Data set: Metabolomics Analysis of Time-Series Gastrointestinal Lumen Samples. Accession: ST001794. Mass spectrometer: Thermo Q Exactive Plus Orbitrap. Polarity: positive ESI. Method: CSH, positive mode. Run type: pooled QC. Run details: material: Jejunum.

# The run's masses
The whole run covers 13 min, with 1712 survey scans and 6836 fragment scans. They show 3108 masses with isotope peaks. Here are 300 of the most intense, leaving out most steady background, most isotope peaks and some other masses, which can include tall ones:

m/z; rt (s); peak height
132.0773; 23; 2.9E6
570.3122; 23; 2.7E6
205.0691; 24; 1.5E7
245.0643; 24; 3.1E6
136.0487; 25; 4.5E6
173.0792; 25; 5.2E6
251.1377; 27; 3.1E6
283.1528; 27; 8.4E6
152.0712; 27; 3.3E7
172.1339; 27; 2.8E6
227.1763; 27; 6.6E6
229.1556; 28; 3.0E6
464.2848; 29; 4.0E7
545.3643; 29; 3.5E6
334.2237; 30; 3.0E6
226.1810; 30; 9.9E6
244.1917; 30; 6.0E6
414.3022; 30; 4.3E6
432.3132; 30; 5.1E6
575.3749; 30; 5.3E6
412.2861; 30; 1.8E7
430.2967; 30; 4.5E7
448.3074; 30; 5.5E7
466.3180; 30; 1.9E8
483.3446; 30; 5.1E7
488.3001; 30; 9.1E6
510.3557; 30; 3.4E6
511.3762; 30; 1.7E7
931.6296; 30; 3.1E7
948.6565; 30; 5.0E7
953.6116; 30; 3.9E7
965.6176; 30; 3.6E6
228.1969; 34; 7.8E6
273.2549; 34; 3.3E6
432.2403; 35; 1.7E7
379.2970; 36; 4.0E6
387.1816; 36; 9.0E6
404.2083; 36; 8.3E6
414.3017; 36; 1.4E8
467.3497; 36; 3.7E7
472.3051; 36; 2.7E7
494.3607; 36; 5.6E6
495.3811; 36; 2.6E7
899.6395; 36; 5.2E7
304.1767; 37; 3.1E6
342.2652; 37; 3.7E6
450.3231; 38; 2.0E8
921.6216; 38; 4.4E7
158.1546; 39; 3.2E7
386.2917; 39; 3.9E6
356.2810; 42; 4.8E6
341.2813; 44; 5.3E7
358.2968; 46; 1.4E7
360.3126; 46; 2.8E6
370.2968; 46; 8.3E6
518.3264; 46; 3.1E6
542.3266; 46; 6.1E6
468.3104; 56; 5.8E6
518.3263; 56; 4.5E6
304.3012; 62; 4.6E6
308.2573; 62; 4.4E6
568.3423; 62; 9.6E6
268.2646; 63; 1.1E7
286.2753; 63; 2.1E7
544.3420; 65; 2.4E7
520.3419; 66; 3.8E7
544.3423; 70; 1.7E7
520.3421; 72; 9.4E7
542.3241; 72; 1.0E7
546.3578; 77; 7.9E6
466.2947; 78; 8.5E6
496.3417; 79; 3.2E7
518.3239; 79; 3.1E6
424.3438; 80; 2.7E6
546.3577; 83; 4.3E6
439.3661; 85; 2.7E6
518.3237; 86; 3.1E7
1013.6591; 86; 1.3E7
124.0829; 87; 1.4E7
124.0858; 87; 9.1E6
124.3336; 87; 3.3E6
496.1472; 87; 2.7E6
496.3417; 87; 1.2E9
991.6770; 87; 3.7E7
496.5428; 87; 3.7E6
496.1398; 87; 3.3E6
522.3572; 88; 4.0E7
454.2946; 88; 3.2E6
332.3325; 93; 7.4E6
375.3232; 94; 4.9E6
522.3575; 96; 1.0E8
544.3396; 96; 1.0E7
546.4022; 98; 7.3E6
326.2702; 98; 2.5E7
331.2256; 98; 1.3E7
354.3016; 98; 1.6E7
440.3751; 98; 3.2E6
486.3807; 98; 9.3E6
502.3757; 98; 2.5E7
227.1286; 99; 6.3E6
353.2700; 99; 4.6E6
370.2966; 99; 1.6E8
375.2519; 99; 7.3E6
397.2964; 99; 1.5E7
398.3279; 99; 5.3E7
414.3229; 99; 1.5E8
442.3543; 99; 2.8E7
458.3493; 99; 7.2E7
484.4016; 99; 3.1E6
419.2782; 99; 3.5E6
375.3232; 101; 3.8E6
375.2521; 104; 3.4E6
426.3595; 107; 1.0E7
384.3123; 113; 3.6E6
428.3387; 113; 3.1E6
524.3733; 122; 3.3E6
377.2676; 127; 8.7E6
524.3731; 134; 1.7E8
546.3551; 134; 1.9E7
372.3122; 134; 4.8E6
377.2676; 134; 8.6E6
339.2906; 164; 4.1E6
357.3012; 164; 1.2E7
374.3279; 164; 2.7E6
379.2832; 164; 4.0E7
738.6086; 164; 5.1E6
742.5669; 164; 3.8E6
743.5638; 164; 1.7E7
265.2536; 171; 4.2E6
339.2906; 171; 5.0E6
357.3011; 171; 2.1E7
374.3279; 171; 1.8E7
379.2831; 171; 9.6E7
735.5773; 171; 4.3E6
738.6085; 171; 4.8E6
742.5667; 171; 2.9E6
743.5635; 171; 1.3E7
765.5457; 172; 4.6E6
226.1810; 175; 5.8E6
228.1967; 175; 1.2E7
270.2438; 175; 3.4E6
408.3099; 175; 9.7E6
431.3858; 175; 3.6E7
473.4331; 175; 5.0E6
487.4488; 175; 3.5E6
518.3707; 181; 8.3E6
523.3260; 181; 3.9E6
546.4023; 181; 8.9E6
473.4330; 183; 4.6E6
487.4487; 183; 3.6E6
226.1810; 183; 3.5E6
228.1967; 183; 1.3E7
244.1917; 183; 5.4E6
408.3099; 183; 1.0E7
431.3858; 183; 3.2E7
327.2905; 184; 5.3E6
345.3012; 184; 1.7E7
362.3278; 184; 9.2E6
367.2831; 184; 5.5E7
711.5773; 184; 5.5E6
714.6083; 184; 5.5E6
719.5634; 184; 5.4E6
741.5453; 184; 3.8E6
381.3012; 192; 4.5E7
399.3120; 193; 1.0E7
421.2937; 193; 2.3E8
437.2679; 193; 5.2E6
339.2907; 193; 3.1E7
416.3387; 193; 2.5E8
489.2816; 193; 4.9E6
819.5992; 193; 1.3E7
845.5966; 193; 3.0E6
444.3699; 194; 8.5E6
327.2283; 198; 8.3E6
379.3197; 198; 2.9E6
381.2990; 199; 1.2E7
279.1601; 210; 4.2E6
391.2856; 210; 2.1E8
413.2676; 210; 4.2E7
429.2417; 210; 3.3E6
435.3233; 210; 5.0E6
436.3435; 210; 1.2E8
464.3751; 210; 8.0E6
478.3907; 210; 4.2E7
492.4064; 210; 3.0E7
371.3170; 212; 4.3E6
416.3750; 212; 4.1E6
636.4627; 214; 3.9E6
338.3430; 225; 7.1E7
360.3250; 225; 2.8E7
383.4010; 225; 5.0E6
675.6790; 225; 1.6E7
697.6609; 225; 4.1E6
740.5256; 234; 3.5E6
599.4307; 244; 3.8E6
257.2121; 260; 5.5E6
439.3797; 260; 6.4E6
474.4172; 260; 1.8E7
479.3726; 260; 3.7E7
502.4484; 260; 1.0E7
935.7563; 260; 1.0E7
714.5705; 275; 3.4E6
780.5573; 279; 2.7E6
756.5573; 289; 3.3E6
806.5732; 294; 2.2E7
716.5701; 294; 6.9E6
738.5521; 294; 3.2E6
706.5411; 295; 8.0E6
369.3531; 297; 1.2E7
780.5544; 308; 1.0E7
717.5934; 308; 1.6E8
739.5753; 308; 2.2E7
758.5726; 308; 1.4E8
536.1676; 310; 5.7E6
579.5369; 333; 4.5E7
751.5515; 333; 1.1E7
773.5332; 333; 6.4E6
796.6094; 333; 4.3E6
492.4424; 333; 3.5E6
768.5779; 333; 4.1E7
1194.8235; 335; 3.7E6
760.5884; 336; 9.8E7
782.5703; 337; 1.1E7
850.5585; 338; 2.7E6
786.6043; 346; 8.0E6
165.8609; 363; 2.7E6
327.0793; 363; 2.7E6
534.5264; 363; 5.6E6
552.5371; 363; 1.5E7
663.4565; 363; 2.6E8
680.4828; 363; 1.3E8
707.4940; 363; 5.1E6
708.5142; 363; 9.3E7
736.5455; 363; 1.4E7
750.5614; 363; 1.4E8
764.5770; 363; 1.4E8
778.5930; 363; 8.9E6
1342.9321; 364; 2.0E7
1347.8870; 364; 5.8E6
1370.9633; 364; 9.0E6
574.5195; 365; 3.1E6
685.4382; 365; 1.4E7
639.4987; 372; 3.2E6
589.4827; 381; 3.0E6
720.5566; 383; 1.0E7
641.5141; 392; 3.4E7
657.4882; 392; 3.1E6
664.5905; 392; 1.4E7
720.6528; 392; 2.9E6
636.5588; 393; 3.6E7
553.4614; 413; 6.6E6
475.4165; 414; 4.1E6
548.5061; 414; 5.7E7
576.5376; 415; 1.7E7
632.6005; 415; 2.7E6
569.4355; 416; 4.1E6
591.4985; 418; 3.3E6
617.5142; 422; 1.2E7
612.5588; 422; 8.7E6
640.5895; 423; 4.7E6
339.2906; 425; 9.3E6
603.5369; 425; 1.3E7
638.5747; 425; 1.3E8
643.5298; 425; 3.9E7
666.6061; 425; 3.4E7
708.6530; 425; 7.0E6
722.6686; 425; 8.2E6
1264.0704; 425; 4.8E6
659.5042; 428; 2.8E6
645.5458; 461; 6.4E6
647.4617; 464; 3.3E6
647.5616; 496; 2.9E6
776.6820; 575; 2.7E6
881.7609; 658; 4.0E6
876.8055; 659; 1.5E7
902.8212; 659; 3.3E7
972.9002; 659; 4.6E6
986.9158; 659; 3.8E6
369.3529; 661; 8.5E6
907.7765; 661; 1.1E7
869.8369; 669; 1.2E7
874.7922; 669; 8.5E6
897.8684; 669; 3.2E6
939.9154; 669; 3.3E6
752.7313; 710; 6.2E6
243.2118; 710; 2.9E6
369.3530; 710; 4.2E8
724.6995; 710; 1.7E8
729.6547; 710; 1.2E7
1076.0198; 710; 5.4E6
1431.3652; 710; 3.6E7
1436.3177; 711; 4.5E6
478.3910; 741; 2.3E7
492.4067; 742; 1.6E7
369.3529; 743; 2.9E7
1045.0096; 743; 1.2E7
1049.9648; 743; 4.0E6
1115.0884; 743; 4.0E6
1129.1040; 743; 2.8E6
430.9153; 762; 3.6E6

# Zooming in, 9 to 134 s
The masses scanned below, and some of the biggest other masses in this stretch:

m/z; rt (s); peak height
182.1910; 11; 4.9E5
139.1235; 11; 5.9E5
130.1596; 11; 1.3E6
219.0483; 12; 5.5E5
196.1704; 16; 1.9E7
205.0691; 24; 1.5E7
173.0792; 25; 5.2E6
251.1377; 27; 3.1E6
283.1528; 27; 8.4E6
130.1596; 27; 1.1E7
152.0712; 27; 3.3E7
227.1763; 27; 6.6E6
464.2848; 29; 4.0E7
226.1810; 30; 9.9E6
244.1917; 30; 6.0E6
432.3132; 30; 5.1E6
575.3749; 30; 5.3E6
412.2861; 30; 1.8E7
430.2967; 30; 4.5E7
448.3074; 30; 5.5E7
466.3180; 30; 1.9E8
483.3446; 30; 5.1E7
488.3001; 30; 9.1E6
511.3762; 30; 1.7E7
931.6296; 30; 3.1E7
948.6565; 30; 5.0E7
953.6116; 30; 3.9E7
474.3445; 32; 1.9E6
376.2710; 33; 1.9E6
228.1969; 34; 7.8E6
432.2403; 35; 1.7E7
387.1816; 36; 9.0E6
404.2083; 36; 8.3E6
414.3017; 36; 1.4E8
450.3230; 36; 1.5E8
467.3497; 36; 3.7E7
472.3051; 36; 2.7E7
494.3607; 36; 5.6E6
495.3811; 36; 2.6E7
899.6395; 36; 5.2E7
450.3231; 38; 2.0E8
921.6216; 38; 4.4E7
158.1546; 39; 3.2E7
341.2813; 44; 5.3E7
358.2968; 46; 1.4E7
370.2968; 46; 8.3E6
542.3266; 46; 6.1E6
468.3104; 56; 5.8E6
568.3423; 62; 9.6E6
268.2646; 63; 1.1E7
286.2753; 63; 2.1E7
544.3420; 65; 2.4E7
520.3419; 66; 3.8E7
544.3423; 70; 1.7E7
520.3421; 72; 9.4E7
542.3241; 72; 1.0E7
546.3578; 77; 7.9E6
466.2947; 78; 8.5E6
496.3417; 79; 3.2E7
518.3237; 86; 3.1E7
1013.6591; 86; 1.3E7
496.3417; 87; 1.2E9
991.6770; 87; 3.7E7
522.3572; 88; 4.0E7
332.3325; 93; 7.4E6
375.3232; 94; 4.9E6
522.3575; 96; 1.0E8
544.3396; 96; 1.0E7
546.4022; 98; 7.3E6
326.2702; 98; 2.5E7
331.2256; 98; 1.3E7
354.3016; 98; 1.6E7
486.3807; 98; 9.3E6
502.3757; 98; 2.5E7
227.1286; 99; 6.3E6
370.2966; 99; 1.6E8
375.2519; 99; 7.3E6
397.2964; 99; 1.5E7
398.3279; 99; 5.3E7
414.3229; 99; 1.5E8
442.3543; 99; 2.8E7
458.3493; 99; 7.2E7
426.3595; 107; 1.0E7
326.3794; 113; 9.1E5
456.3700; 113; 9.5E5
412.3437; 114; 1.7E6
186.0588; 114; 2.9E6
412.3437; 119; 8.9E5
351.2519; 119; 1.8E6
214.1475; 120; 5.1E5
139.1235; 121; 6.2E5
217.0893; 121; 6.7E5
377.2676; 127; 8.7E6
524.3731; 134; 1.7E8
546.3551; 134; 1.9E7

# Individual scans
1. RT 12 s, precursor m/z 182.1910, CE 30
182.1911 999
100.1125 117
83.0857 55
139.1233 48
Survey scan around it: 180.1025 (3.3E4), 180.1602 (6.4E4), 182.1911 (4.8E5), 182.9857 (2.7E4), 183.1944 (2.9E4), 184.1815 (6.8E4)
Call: The ion is C12H24N+. Confidence 1.00.
Peak formulas, by exact mass: m/z 83.0857 C6H11+ (loss of C6H13N); m/z 100.1125 C6H14N+ (loss of C6H10); m/z 182.1911 C12H24N+ (precursor)

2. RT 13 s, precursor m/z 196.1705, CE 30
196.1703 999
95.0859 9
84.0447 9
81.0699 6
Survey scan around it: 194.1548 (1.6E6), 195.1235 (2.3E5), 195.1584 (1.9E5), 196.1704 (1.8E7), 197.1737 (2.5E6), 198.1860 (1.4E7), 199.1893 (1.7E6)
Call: The ion is C12H22NO+. Confidence 1.00.
Peak formulas, by exact mass: m/z 81.0699 C6H9+ (loss of C6H13NO); m/z 84.0447 C4H6NO+ (loss of C8H16); m/z 95.0859 C7H11+ (loss of C5H11NO); m/z 196.1703 C12H22NO+ (precursor)

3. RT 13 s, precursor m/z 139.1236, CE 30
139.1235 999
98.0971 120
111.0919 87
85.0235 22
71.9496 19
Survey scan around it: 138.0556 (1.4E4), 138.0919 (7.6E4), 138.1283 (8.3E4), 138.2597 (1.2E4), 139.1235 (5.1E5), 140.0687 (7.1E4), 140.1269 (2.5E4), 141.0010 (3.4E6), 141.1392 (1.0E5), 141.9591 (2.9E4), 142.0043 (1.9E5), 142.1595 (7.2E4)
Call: The ion is C8H15N2+. Confidence 0.99.
Peak formulas, by exact mass: m/z 98.0971 C6H12N+ (loss of C2H3N); m/z 111.0919 C6H11N2+ (loss of C2H4); m/z 139.1235 C8H15N2+ (precursor)

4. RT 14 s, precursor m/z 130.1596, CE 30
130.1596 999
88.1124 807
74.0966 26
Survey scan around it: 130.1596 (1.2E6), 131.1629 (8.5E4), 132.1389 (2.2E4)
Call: The ion is C8H20N+. Confidence 1.00. Likely class: Organonitrogen compounds.
Peak formulas, by exact mass: m/z 88.1124 C5H14N+ (loss of C3H6); m/z 130.1596 C8H20N+ (precursor)

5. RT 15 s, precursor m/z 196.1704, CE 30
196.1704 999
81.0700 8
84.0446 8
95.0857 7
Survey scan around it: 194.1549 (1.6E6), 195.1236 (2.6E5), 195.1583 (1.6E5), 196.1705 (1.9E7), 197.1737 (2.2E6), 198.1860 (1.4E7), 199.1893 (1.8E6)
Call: The ion is C12H22NO+. Confidence 1.00.
Peak formulas, by exact mass: m/z 81.0700 C6H9+ (loss of C6H13NO); m/z 84.0446 C4H6NO+ (loss of C8H16); m/z 95.0857 C7H11+ (loss of C5H11NO); m/z 196.1704 C12H22NO+ (precursor)

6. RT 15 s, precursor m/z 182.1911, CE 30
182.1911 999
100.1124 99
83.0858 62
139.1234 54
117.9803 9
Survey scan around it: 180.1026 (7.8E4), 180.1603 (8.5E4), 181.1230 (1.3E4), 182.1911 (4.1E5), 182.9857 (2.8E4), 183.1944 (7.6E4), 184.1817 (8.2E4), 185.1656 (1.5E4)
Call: The ion is C12H24N+. Confidence 1.00.
Peak formulas, by exact mass: m/z 83.0858 C6H11+ (loss of C6H13N); m/z 100.1124 C6H14N+ (loss of C6H10); m/z 182.1911 C12H24N+ (precursor)

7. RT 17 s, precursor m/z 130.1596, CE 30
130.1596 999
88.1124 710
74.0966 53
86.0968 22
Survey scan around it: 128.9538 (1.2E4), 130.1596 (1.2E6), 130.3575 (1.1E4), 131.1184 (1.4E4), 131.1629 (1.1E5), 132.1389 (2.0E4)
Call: The ion is C8H20N+. Confidence 1.00.
Peak formulas, by exact mass: m/z 74.0966 C4H12N+ (loss of C4H8); m/z 88.1124 C5H14N+ (loss of C3H6); m/z 130.1596 C8H20N+ (precursor)

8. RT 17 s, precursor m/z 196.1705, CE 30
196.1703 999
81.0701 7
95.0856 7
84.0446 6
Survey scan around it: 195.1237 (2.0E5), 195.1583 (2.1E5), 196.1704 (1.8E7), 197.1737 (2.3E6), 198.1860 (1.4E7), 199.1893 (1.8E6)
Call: The ion is C12H22NO+. Confidence 1.00.
Peak formulas, by exact mass: m/z 81.0701 C6H9+ (loss of C6H13NO); m/z 84.0446 C4H6NO+ (loss of C8H16); m/z 95.0856 C7H11+ (loss of C5H11NO); m/z 196.1703 C12H22NO+ (precursor)

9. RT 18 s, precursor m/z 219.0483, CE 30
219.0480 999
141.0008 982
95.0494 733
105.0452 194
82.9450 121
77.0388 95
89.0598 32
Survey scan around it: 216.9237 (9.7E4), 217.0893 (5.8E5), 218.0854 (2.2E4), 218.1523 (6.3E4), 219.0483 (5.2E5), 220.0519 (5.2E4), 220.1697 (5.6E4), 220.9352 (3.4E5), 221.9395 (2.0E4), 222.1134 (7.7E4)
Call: The ion is C12H11O2S+. Confidence 1.00.
Peak formulas, by exact mass: m/z 77.0388 C6H5+ (loss of C6H6O2S); m/z 95.0494 C6H7O+ (loss of C6H4OS); m/z 141.0008 C6H5O2S+ (loss of C6H6); m/z 219.0480 C12H11O2S+ (precursor)

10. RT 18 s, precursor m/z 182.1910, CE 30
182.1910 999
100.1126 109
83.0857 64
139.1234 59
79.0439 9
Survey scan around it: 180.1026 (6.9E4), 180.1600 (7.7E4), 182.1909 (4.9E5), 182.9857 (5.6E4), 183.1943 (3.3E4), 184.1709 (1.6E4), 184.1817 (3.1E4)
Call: The ion is C12H24N+. Confidence 1.00.
Peak formulas, by exact mass: m/z 83.0857 C6H11+ (loss of C6H13N); m/z 100.1126 C6H14N+ (loss of C6H10); m/z 182.1910 C12H24N+ (precursor)

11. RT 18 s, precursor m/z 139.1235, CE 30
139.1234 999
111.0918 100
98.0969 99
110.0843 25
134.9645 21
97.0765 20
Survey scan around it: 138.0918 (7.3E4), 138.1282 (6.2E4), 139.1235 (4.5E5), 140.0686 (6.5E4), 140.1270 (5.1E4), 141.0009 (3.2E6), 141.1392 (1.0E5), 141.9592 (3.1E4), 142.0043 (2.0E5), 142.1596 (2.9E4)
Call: The ion is C8H15N2+. Confidence 1.00.
Peak formulas, by exact mass: m/z 97.0765 C5H9N2+ (loss of C3H6); m/z 98.0969 C6H12N+ (loss of C2H3N); m/z 111.0918 C6H11N2+ (loss of C2H4); m/z 139.1234 C8H15N2+ (precursor)

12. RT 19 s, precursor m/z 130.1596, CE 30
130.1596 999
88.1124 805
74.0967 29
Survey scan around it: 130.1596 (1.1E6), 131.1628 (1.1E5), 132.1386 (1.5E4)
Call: The ion is C8H20N+. Confidence 1.00.
Peak formulas, by exact mass: m/z 88.1124 C5H14N+ (loss of C3H6); m/z 130.1596 C8H20N+ (precursor)

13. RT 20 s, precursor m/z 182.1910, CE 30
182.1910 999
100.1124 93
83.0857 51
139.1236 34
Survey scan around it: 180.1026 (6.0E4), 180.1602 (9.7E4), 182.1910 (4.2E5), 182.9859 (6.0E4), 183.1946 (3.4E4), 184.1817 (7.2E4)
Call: The ion is C12H24N+. Confidence 1.00.
Peak formulas, by exact mass: m/z 83.0857 C6H11+ (loss of C6H13N); m/z 100.1124 C6H14N+ (loss of C6H10); m/z 182.1910 C12H24N+ (precursor)

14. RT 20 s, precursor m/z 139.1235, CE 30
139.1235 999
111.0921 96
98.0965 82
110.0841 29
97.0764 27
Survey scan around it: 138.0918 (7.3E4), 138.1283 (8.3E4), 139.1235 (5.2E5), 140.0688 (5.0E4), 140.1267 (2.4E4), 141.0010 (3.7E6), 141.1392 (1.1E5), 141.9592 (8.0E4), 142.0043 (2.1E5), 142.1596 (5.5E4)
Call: The ion is C8H15N2+. Confidence 1.00.
Peak formulas, by exact mass: m/z 97.0764 C5H9N2+ (loss of C3H6); m/z 98.0965 C6H12N+ (loss of C2H3N); m/z 111.0921 C6H11N2+ (loss of C2H4); m/z 139.1235 C8H15N2+ (precursor)

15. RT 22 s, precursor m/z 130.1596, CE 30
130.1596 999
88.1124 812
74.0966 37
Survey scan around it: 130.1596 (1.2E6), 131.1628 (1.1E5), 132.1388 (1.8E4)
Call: The ion is C8H20N+. Confidence 1.00.
Peak formulas, by exact mass: m/z 74.0966 C4H12N+ (loss of C4H8); m/z 88.1124 C5H14N+ (loss of C3H6); m/z 130.1596 C8H20N+ (precursor)

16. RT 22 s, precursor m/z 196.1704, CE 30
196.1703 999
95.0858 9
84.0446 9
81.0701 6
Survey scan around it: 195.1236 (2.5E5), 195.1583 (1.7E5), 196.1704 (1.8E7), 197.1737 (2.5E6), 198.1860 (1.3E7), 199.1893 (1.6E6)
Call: The ion is C12H22NO+. Confidence 1.00.
Peak formulas, by exact mass: m/z 81.0701 C6H9+ (loss of C6H13NO); m/z 84.0446 C4H6NO+ (loss of C8H16); m/z 95.0858 C7H11+ (loss of C5H11NO); m/z 196.1703 C12H22NO+ (precursor)

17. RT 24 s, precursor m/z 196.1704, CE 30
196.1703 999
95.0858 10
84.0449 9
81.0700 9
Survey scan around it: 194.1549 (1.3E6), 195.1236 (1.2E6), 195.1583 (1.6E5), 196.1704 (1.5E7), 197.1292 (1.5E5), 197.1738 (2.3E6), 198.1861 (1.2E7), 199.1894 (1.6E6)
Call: The ion is C12H22NO+. Confidence 1.00.
Peak formulas, by exact mass: m/z 81.0700 C6H9+ (loss of C6H13NO); m/z 84.0449 C4H6NO+ (loss of C8H16); m/z 95.0858 C7H11+ (loss of C5H11NO); m/z 196.1703 C12H22NO+ (precursor)

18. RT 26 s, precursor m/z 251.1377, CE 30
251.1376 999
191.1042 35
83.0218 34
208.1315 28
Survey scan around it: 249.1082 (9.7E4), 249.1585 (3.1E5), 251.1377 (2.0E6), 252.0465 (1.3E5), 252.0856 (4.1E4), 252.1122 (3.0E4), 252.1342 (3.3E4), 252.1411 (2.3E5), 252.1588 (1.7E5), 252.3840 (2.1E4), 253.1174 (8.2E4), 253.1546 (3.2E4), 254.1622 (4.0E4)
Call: Ion C11H20N2NaO3+, likely [M+Na]+ of C11H20N2O3; structure open. Confidence 0.97.
Peak formulas, by exact mass: m/z 191.1042 C10H16NaO2+ (loss of CH4N2O); m/z 208.1315 C10H19NNaO2+ (loss of HNCO); m/z 251.1376 C11H20N2NaO3+ (precursor)

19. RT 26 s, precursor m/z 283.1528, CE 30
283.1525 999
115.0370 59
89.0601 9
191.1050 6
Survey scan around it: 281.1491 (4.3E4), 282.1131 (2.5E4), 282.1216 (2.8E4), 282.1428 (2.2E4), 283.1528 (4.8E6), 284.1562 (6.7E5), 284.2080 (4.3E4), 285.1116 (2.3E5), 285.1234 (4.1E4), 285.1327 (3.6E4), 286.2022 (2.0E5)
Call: Ion C13H24NaO5+, likely [M+Na]+ of C13H24O5; structure open. Confidence 0.97.
Peak formulas, by exact mass: m/z 89.0601 C4H9O2+ (loss of C9H15NaO3); m/z 115.0370 C3H8NaO3+ (loss of C10H16O2); m/z 191.1050 C10H16NaO2+ (loss of C3H8O3); m/z 283.1525 C13H24NaO5+ (precursor)

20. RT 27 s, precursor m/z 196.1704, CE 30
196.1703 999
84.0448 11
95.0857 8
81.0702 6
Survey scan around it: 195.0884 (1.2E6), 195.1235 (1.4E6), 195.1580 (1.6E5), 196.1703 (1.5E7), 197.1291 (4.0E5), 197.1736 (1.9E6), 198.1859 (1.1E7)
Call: The ion is C12H22NO+. Confidence 1.00.
Peak formulas, by exact mass: m/z 81.0702 C6H9+ (loss of C6H13NO); m/z 84.0448 C4H6NO+ (loss of C8H16); m/z 95.0857 C7H11+ (loss of C5H11NO); m/z 196.1703 C12H22NO+ (precursor)

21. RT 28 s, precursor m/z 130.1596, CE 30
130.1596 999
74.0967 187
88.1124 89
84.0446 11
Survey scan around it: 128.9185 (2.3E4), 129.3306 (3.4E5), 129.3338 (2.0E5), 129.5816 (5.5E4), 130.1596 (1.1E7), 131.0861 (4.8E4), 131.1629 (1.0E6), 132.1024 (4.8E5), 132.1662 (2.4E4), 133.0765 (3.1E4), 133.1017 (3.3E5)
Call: The ion is C8H20N+. Confidence 1.00.
Peak formulas, by exact mass: m/z 74.0967 C4H12N+ (loss of C4H8); m/z 88.1124 C5H14N+ (loss of C3H6); m/z 130.1596 C8H20N+ (precursor)

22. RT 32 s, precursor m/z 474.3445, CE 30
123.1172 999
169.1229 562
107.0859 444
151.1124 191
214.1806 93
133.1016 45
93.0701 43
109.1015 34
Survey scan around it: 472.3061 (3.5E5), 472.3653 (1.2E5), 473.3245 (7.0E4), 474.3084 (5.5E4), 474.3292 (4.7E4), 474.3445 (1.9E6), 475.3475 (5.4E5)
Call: Formula only (level 4): ion C25H48NO7+; adduct uncertain.
Peak formulas, by exact mass: m/z 93.0701 C7H9+; m/z 107.0859 C8H11+; m/z 123.1172 C9H15+; m/z 133.1016 C10H13+; m/z 151.1124 C10H15O+; m/z 169.1229 C10H17O2+; m/z 214.1806 C12H24NO2+

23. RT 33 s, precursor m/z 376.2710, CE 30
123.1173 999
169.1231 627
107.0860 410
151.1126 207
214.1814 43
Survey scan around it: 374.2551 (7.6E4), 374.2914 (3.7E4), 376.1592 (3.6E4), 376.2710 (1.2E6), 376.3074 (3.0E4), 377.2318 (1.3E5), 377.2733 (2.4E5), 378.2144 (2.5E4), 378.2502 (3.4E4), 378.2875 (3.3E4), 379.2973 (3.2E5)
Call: The ion is C19H38NO6+. Confidence 0.99.
Peak formulas, by exact mass: m/z 107.0860 C8H11+; m/z 123.1173 C9H15+; m/z 151.1126 C10H15O+; m/z 169.1231 C10H17O2+; m/z 214.1814 C12H24NO2+ (loss of C7H14O4)

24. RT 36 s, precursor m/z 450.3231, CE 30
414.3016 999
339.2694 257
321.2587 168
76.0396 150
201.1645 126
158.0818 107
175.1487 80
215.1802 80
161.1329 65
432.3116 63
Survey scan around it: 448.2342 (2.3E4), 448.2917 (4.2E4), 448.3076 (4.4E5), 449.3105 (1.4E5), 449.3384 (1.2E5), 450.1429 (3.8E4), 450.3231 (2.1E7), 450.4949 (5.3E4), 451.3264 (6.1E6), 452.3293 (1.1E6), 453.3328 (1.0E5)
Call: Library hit: Glycoursodeoxycholic acid; C26H43NO5; [M+H]+; CC(CCC(=O)NCC(=O)O)C1CCC2C3C(O)CC4CC(O)CCC4(C)C3CCC12C. Alternative with the same formula: glycodeoxycholic acid (CC(CCC(=O)NCC(=O)O)C1CCC2C3CCC4CC(O)CCC4(C)C3CC(O)C12C).
Peak formulas, by exact mass: m/z 76.0396 C2H6NO2+; m/z 158.0818 C7H12NO3+; m/z 161.1329 C12H17+; m/z 175.1487 C13H19+; m/z 201.1645 C15H21+; m/z 215.1802 C16H23+; m/z 321.2587 C24H33+; m/z 339.2694 C24H35O+; m/z 414.3016 C26H40NO3+ (loss of 2 H2O); m/z 432.3116 C26H42NO4+ (loss of H2O)

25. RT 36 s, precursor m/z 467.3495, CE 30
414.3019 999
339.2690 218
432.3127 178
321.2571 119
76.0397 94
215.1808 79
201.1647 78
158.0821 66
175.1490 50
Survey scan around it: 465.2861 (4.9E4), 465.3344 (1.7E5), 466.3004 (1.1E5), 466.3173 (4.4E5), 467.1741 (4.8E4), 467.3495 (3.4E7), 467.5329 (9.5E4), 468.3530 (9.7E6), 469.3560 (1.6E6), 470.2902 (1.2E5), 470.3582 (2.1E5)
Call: Appears at about the same time as scan 24, and together they fit one molecule, C26H43NO5, as [M+H]+ there and [M+NH4]+ here. [M+NH4]+ of C26H43NO5: Glycoursodeoxycholic acid, CC(CCC(=O)NCC(=O)O)C1CCC2C3C(O)CC4CC(O)CCC4(C)C3CCC12C, or an isomer much like it. Confidence 0.94.
Ranked candidates for C26H43NO5 [M+NH4]+: 0.29 Glycoursodeoxycholic acid, CC(CCC(=O)NCC(=O)O)C1CCC2C3C(O)CC4CC(O)CCC4(C)C3CCC12C; 0.12 glycodeoxycholic acid, CC(CCC(=O)NCC(=O)O)C1CCC2C3CCC4CC(O)CCC4(C)C3CC(O)C12C; 0.06 Glycohyodeoxycholic acid, CC(CCC(=O)NCC(=O)O)C1CCC2C3CC(O)C4CC(O)CCC4(C)C3CCC12C; 0.53 something else
Peak formulas, by exact mass: m/z 76.0397 C2H6NO2+; m/z 158.0821 C7H12NO3+; m/z 175.1490 C13H19+; m/z 201.1647 C15H21+; m/z 215.1808 C16H23+; m/z 339.2690 C24H35O+; m/z 414.3019 C26H40NO3+ (loss of 2 H2O + NH3); m/z 432.3127 C26H42NO4+ (loss of H2O + NH3)

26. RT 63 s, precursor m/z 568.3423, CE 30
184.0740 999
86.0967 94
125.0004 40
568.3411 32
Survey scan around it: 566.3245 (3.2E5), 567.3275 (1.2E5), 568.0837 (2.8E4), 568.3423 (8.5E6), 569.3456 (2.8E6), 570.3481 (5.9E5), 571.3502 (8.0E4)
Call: [M+H]+ of LPC 22:6, C30H50NO7P; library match, given at the level the spectrum supports. Double-bond position and branching are not determined.
Peak formulas, by exact mass: m/z 86.0967 C5H12N+; m/z 125.0004 C2H6O4P+; m/z 184.0740 C5H15NO4P+; m/z 568.3411 C30H51NO7P+ (precursor)

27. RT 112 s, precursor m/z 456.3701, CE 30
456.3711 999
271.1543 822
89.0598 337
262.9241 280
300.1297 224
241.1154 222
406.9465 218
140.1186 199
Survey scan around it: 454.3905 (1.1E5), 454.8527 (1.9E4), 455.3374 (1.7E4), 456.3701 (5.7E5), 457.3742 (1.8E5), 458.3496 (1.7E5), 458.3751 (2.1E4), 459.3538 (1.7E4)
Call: Ion C26H50NO5+, likely [M+NH4]+ of C26H46O5; structure open. This scan alone may not settle the call. Confidence 0.79.
Ranked candidates for C26H46O5 [M+NH4]+: 0.41 2-[2-[2-(2-dodecoxyethoxy)ethoxy]ethoxy]ethoxybenzene, CCCCCCCCCCCCOCCOCCOCCOCCOc1ccccc1; 0.59 something else
Peak formulas, by exact mass: m/z 271.1543 C14H23O5+ (loss of C12H27N); m/z 456.3711 C26H50NO5+ (precursor)

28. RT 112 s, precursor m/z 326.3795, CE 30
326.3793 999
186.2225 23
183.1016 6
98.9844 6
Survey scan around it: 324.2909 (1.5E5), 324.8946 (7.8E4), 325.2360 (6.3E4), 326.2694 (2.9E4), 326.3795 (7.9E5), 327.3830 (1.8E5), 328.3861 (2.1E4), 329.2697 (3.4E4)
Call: Tentatively Didecyl-dimethylammonium, CCCCCCCCCC[N+](C)(C)CCCCCCCCCC or a related isomer (C22H48N, [M]+). Confidence 0.58.
Peak formulas, by exact mass: m/z 186.2225 C12H28N+ (loss of C10H20); m/z 326.3793 C22H48N+ (precursor)

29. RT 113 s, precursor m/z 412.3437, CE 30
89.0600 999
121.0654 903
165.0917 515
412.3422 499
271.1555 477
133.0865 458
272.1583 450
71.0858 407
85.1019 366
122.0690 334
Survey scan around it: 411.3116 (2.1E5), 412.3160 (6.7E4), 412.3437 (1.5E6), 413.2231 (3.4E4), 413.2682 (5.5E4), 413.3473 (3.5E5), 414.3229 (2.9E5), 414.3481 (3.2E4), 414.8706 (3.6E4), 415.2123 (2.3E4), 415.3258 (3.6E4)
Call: Ion C24H46NO4+, likely [M+NH4]+ of C24H42O4; structure open. Confidence 0.84.
Ranked candidates for C24H42O4 [M+NH4]+: 0.48 2-[2-(2-dodecoxyethoxy)ethoxy]ethoxybenzene, CCCCCCCCCCCCOCCOCCOCCOc1ccccc1; 0.18 2-[2-[2-(4-dodecylphenoxy)ethoxy]ethoxy]ethanol, CCCCCCCCCCCCc1ccc(OCCOCCOCCO)cc1; 0.34 something else
Peak formulas, by exact mass: m/z 71.0858 C5H11+; m/z 85.1019 C6H13+; m/z 121.0654 C8H9O+; m/z 165.0917 C10H13O2+; m/z 412.3422 C24H46NO4+ (precursor)

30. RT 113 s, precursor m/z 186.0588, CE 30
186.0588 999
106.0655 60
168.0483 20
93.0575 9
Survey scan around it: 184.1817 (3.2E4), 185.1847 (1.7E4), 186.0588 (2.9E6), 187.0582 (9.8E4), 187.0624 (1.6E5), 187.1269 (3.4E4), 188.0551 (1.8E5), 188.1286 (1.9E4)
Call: Ion formula probably C8H12NO2S+. The call may need more than this one scan. Confidence 0.71.
Peak formulas, by exact mass: m/z 93.0575 C6H7N+•; m/z 106.0655 C7H8N+ (loss of CH4O2S); m/z 168.0483 C8H10NOS+ (loss of H2O); m/z 186.0588 C8H12NO2S+ (precursor)

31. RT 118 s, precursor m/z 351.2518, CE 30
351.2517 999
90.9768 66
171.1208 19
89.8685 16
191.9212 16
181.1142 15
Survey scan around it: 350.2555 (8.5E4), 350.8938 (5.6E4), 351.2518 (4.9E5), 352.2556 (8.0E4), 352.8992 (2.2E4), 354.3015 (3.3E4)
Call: The ion is C19H36NaO4+. Another ion of the same compound would help confirm this.

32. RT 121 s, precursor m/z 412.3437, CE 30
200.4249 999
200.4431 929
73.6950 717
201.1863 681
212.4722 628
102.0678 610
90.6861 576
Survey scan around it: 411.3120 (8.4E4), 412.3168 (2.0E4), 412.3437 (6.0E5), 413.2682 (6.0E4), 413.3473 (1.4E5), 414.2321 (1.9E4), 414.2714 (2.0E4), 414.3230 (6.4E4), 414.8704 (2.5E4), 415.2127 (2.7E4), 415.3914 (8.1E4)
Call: The ion is C24H46NO4+. This scan alone may not settle the call. Some main peaks are unassigned, so the spectrum may be mixed.

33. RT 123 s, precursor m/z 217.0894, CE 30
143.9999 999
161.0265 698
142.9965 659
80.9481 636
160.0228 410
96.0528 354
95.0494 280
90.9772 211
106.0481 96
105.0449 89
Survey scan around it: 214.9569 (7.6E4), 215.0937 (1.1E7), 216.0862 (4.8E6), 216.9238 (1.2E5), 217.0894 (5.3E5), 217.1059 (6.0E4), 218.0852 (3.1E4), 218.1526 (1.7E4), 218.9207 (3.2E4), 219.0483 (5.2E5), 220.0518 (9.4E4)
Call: Precursor loses C4H8 to 161.0265. Low-mass fragments fit 95.0494 C6H7O+. Formula: undetermined. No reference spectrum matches.

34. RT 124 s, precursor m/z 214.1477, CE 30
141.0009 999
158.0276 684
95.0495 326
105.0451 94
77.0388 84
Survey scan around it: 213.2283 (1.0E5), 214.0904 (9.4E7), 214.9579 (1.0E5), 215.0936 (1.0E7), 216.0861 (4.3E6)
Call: Formula: undetermined. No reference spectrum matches. The spectrum may be mixed.

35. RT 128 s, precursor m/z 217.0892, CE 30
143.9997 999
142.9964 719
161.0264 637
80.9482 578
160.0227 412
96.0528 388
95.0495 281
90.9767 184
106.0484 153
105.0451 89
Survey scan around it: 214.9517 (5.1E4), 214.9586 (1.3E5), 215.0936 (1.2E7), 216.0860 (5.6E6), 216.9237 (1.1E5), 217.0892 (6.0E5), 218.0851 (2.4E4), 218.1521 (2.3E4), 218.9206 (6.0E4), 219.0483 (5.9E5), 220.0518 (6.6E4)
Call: Precursor loses C4H8 to 161.0264. Low-mass fragments fit 95.0495 C6H7O+. Formula: undetermined. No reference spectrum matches.

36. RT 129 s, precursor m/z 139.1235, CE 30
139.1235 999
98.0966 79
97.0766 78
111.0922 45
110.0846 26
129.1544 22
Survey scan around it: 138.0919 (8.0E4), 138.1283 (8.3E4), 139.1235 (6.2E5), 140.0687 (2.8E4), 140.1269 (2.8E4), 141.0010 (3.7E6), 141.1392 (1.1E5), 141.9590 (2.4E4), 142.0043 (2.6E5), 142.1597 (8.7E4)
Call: The ion is C8H15N2+. Confidence 1.00.
Peak formulas, by exact mass: m/z 97.0766 C5H9N2+ (loss of C3H6); m/z 98.0966 C6H12N+ (loss of C2H3N); m/z 111.0922 C6H11N2+ (loss of C2H4); m/z 139.1235 C8H15N2+ (precursor)

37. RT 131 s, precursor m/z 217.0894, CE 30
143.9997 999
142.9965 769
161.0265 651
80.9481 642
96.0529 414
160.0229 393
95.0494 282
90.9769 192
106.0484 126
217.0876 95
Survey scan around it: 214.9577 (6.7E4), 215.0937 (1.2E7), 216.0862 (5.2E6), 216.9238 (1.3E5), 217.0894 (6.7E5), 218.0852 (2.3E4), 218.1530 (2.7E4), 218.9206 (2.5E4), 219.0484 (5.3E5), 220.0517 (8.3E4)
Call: Precursor loses C4H8 to 161.0265. Low-mass fragments fit 95.0494 C6H7O+. Formula: undetermined. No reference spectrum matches.

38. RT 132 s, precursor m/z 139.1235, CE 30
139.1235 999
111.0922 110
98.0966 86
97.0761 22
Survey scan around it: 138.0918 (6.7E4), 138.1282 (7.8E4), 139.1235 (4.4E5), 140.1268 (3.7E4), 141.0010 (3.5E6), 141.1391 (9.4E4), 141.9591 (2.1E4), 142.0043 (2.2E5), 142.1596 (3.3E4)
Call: The ion is C8H15N2+. Confidence 1.00.
Peak formulas, by exact mass: m/z 97.0761 C5H9N2+ (loss of C3H6); m/z 98.0966 C6H12N+ (loss of C2H3N); m/z 111.0922 C6H11N2+ (loss of C2H4); m/z 139.1235 C8H15N2+ (precursor)

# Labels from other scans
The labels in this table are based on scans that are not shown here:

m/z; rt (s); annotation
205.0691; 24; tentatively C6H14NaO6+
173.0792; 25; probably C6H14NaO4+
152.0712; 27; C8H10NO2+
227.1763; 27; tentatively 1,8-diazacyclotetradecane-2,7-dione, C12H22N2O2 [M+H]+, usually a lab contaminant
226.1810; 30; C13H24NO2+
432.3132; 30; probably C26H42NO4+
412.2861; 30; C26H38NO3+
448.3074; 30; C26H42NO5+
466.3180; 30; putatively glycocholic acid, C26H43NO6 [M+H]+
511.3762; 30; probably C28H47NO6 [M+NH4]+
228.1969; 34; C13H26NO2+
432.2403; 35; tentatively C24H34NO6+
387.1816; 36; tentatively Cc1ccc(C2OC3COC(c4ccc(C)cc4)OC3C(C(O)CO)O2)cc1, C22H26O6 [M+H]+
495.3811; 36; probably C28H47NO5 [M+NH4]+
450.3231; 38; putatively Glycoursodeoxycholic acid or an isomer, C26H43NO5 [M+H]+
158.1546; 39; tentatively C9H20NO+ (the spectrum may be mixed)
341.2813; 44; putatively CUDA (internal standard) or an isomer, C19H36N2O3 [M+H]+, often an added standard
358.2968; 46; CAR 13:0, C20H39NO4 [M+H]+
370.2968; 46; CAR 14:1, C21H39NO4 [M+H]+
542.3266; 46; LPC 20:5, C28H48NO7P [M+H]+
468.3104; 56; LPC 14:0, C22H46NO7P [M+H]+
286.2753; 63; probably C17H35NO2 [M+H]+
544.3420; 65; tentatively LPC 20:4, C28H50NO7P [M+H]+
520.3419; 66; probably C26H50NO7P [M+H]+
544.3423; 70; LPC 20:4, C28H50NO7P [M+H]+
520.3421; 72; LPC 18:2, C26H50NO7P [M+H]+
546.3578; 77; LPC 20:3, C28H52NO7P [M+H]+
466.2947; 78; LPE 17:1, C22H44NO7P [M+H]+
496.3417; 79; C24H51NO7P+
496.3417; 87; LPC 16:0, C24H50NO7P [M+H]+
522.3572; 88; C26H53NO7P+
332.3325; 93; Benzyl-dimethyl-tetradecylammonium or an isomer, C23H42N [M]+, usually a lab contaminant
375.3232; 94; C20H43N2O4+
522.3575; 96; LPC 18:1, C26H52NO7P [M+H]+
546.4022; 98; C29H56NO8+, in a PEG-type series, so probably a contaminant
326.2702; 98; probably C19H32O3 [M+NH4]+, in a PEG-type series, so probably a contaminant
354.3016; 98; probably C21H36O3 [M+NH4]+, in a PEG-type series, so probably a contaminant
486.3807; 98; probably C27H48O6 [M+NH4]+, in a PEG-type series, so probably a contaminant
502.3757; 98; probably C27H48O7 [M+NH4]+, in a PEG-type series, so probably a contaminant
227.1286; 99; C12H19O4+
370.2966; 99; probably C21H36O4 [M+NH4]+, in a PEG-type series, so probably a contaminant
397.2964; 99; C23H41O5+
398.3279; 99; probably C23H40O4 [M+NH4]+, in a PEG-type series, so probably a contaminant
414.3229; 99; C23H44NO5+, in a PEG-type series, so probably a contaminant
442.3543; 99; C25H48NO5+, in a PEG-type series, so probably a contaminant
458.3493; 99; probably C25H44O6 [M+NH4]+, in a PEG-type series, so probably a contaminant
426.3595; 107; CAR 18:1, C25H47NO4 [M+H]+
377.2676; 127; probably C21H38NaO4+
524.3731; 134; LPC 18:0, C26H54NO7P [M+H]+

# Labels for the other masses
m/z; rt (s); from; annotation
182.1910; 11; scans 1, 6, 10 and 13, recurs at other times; C12H24N+ (perhaps background, or a peak's tail)
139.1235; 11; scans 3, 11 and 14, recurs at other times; C8H15N2+ (perhaps background, or a peak's tail)
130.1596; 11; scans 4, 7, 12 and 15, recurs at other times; C8H20N+ (perhaps background, or a peak's tail)
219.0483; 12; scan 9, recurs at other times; C12H11O2S+ (perhaps background, or a peak's tail)
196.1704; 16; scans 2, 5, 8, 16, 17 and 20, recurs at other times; C12H22NO+ (perhaps background, or a peak's tail)
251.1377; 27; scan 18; probably C11H20N2O3 [M+Na]+
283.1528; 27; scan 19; probably C13H24O5 [M+Na]+
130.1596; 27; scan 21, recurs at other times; C8H20N+ (perhaps background, or a peak's tail)
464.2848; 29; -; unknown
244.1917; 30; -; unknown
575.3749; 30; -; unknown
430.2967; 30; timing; probably [M+H-2H2O]+ of the molecule that gives 466.3180 (putatively glycocholic acid)
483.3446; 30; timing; probably [M+NH4]+ of the molecule that gives 466.3180 (putatively glycocholic acid)
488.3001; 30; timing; probably [M+Na]+ of the molecule that gives 466.3180 (putatively glycocholic acid)
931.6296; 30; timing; probably [2M+H]+ of the molecule that gives 466.3180 (putatively glycocholic acid)
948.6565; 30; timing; probably [2M+NH4]+ of the molecule that gives 466.3180 (putatively glycocholic acid)
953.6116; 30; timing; probably [2M+Na]+ of the molecule that gives 466.3180 (putatively glycocholic acid)
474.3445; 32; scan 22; C25H48NO7+
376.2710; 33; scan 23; C19H38NO6+
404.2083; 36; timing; probably [M+NH4]+ of the molecule that gives 387.1816 (C22H26O6)
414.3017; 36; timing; probably [M+H-2H2O]+ of the molecule that gives 450.3230 (putatively Glycoursodeoxycholic acid or an isomer)
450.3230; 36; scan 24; putatively Glycoursodeoxycholic acid or an isomer, C26H43NO5 [M+H]+
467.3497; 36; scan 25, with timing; probably [M+NH4]+ of the molecule that gives 450.3230 (putatively Glycoursodeoxycholic acid or an isomer)
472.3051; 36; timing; probably [M+Na]+ of the molecule that gives 450.3230 (putatively Glycoursodeoxycholic acid or an isomer)
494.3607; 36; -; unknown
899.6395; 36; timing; probably [2M+H]+ of the molecule that gives 450.3230 (putatively Glycoursodeoxycholic acid or an isomer)
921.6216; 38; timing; probably [2M+Na]+ of the molecule that gives 450.3231 (putatively Glycoursodeoxycholic acid or an isomer)
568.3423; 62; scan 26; putatively LPC 22:6, C30H50NO7P [M+H]+
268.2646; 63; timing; probably [M+H-H2O]+ of the molecule that gives 286.2753 (C17H35NO2)
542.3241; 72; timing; probably [M+Na]+ of the molecule that gives 520.3421 (LPC 18:2)
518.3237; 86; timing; probably [M+Na]+ of the molecule that gives 496.3417 (LPC 16:0)
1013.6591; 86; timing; probably [2M+Na]+ of the molecule that gives 496.3417 (LPC 16:0)
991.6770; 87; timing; probably [2M+H]+ of the molecule that gives 496.3417 (LPC 16:0)
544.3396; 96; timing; probably [M+Na]+ of the molecule that gives 522.3575 (LPC 18:1)
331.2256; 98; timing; probably [M+Na]+ of the molecule that gives 326.2702 (C19H32O3), in a PEG-type series, so probably a contaminant
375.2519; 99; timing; probably [M+Na]+ of the molecule that gives 370.2966 (C21H36O4), in a PEG-type series, so probably a contaminant
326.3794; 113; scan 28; tentatively Didecyl-dimethylammonium or an isomer, C22H48N [M]+, usually a lab contaminant
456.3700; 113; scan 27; probably C26H46O5 [M+NH4]+
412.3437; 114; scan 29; probably C24H42O4 [M+NH4]+
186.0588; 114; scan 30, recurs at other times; tentatively C8H12NO2S+ (perhaps background, or a peak's tail)
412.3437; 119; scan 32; probably C24H46NO4+ (the spectrum may be mixed)
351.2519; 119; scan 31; probably C19H36NaO4+
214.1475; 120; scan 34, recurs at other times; unknown (perhaps background, or a peak's tail)
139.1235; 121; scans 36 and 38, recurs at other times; C8H15N2+ (perhaps background, or a peak's tail)
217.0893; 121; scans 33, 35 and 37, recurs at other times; unknown (perhaps background, or a peak's tail)
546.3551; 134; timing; probably [M+Na]+ of the molecule that gives 524.3731 (LPC 18:0)

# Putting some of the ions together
- At 30 s, 7 masses probably come from one molecule, putatively glycocholic acid (C26H43NO6): 466.3180 [M+H]+, 488.3001 [M+Na]+, 483.3446 [M+NH4]+, 430.2967 [M+H-2H2O]+, 931.6296 [2M+H]+, 953.6116 [2M+Na]+ and 948.6565 [2M+NH4]+.
- At 36 s, 2 masses probably come from one molecule, tentatively Cc1ccc(C2OC3COC(c4ccc(C)cc4)OC3C(C(O)CO)O2)cc1 (C22H26O6): 387.1816 [M+H]+ and 404.2083 [M+NH4]+.
- At 36 s, 5 masses probably come from one molecule, putatively Glycoursodeoxycholic acid or an isomer (C26H43NO5): 450.3230 [M+H]+, 472.3051 [M+Na]+, 467.3497 [M+NH4]+, 414.3017 [M+H-2H2O]+ and 899.6395 [2M+H]+.
- At 38 s, 2 masses probably come from one molecule, putatively Glycoursodeoxycholic acid or an isomer (C26H43NO5): 450.3231 [M+H]+ and 921.6216 [2M+Na]+.
- At 63 s, 2 masses probably come from one molecule, C17H35NO2: 286.2753 [M+H]+ and 268.2646 [M+H-H2O]+.
- At 72 s, 2 masses probably come from one molecule, LPC 18:2 (C26H50NO7P): 520.3421 [M+H]+ and 542.3241 [M+Na]+.
- At 87 s, 4 masses probably come from one molecule, LPC 16:0 (C24H50NO7P): 496.3417 [M+H]+, 518.3237 [M+Na]+, 991.6770 [2M+H]+ and 1013.6591 [2M+Na]+.
- At 96 s, 2 masses probably come from one molecule, LPC 18:1 (C26H52NO7P): 522.3575 [M+H]+ and 544.3396 [M+Na]+.
- At 98 s, 2 masses probably come from one molecule, C19H32O3, in a PEG-type series, so probably a contaminant: 326.2702 [M+NH4]+ and 331.2256 [M+Na]+.
- At 99 s, 2 masses probably come from one molecule, C21H36O4, in a PEG-type series, so probably a contaminant: 370.2966 [M+NH4]+ and 375.2519 [M+Na]+.
- At 134 s, 2 masses probably come from one molecule, LPC 18:0 (C26H54NO7P): 524.3731 [M+H]+ and 546.3551 [M+Na]+.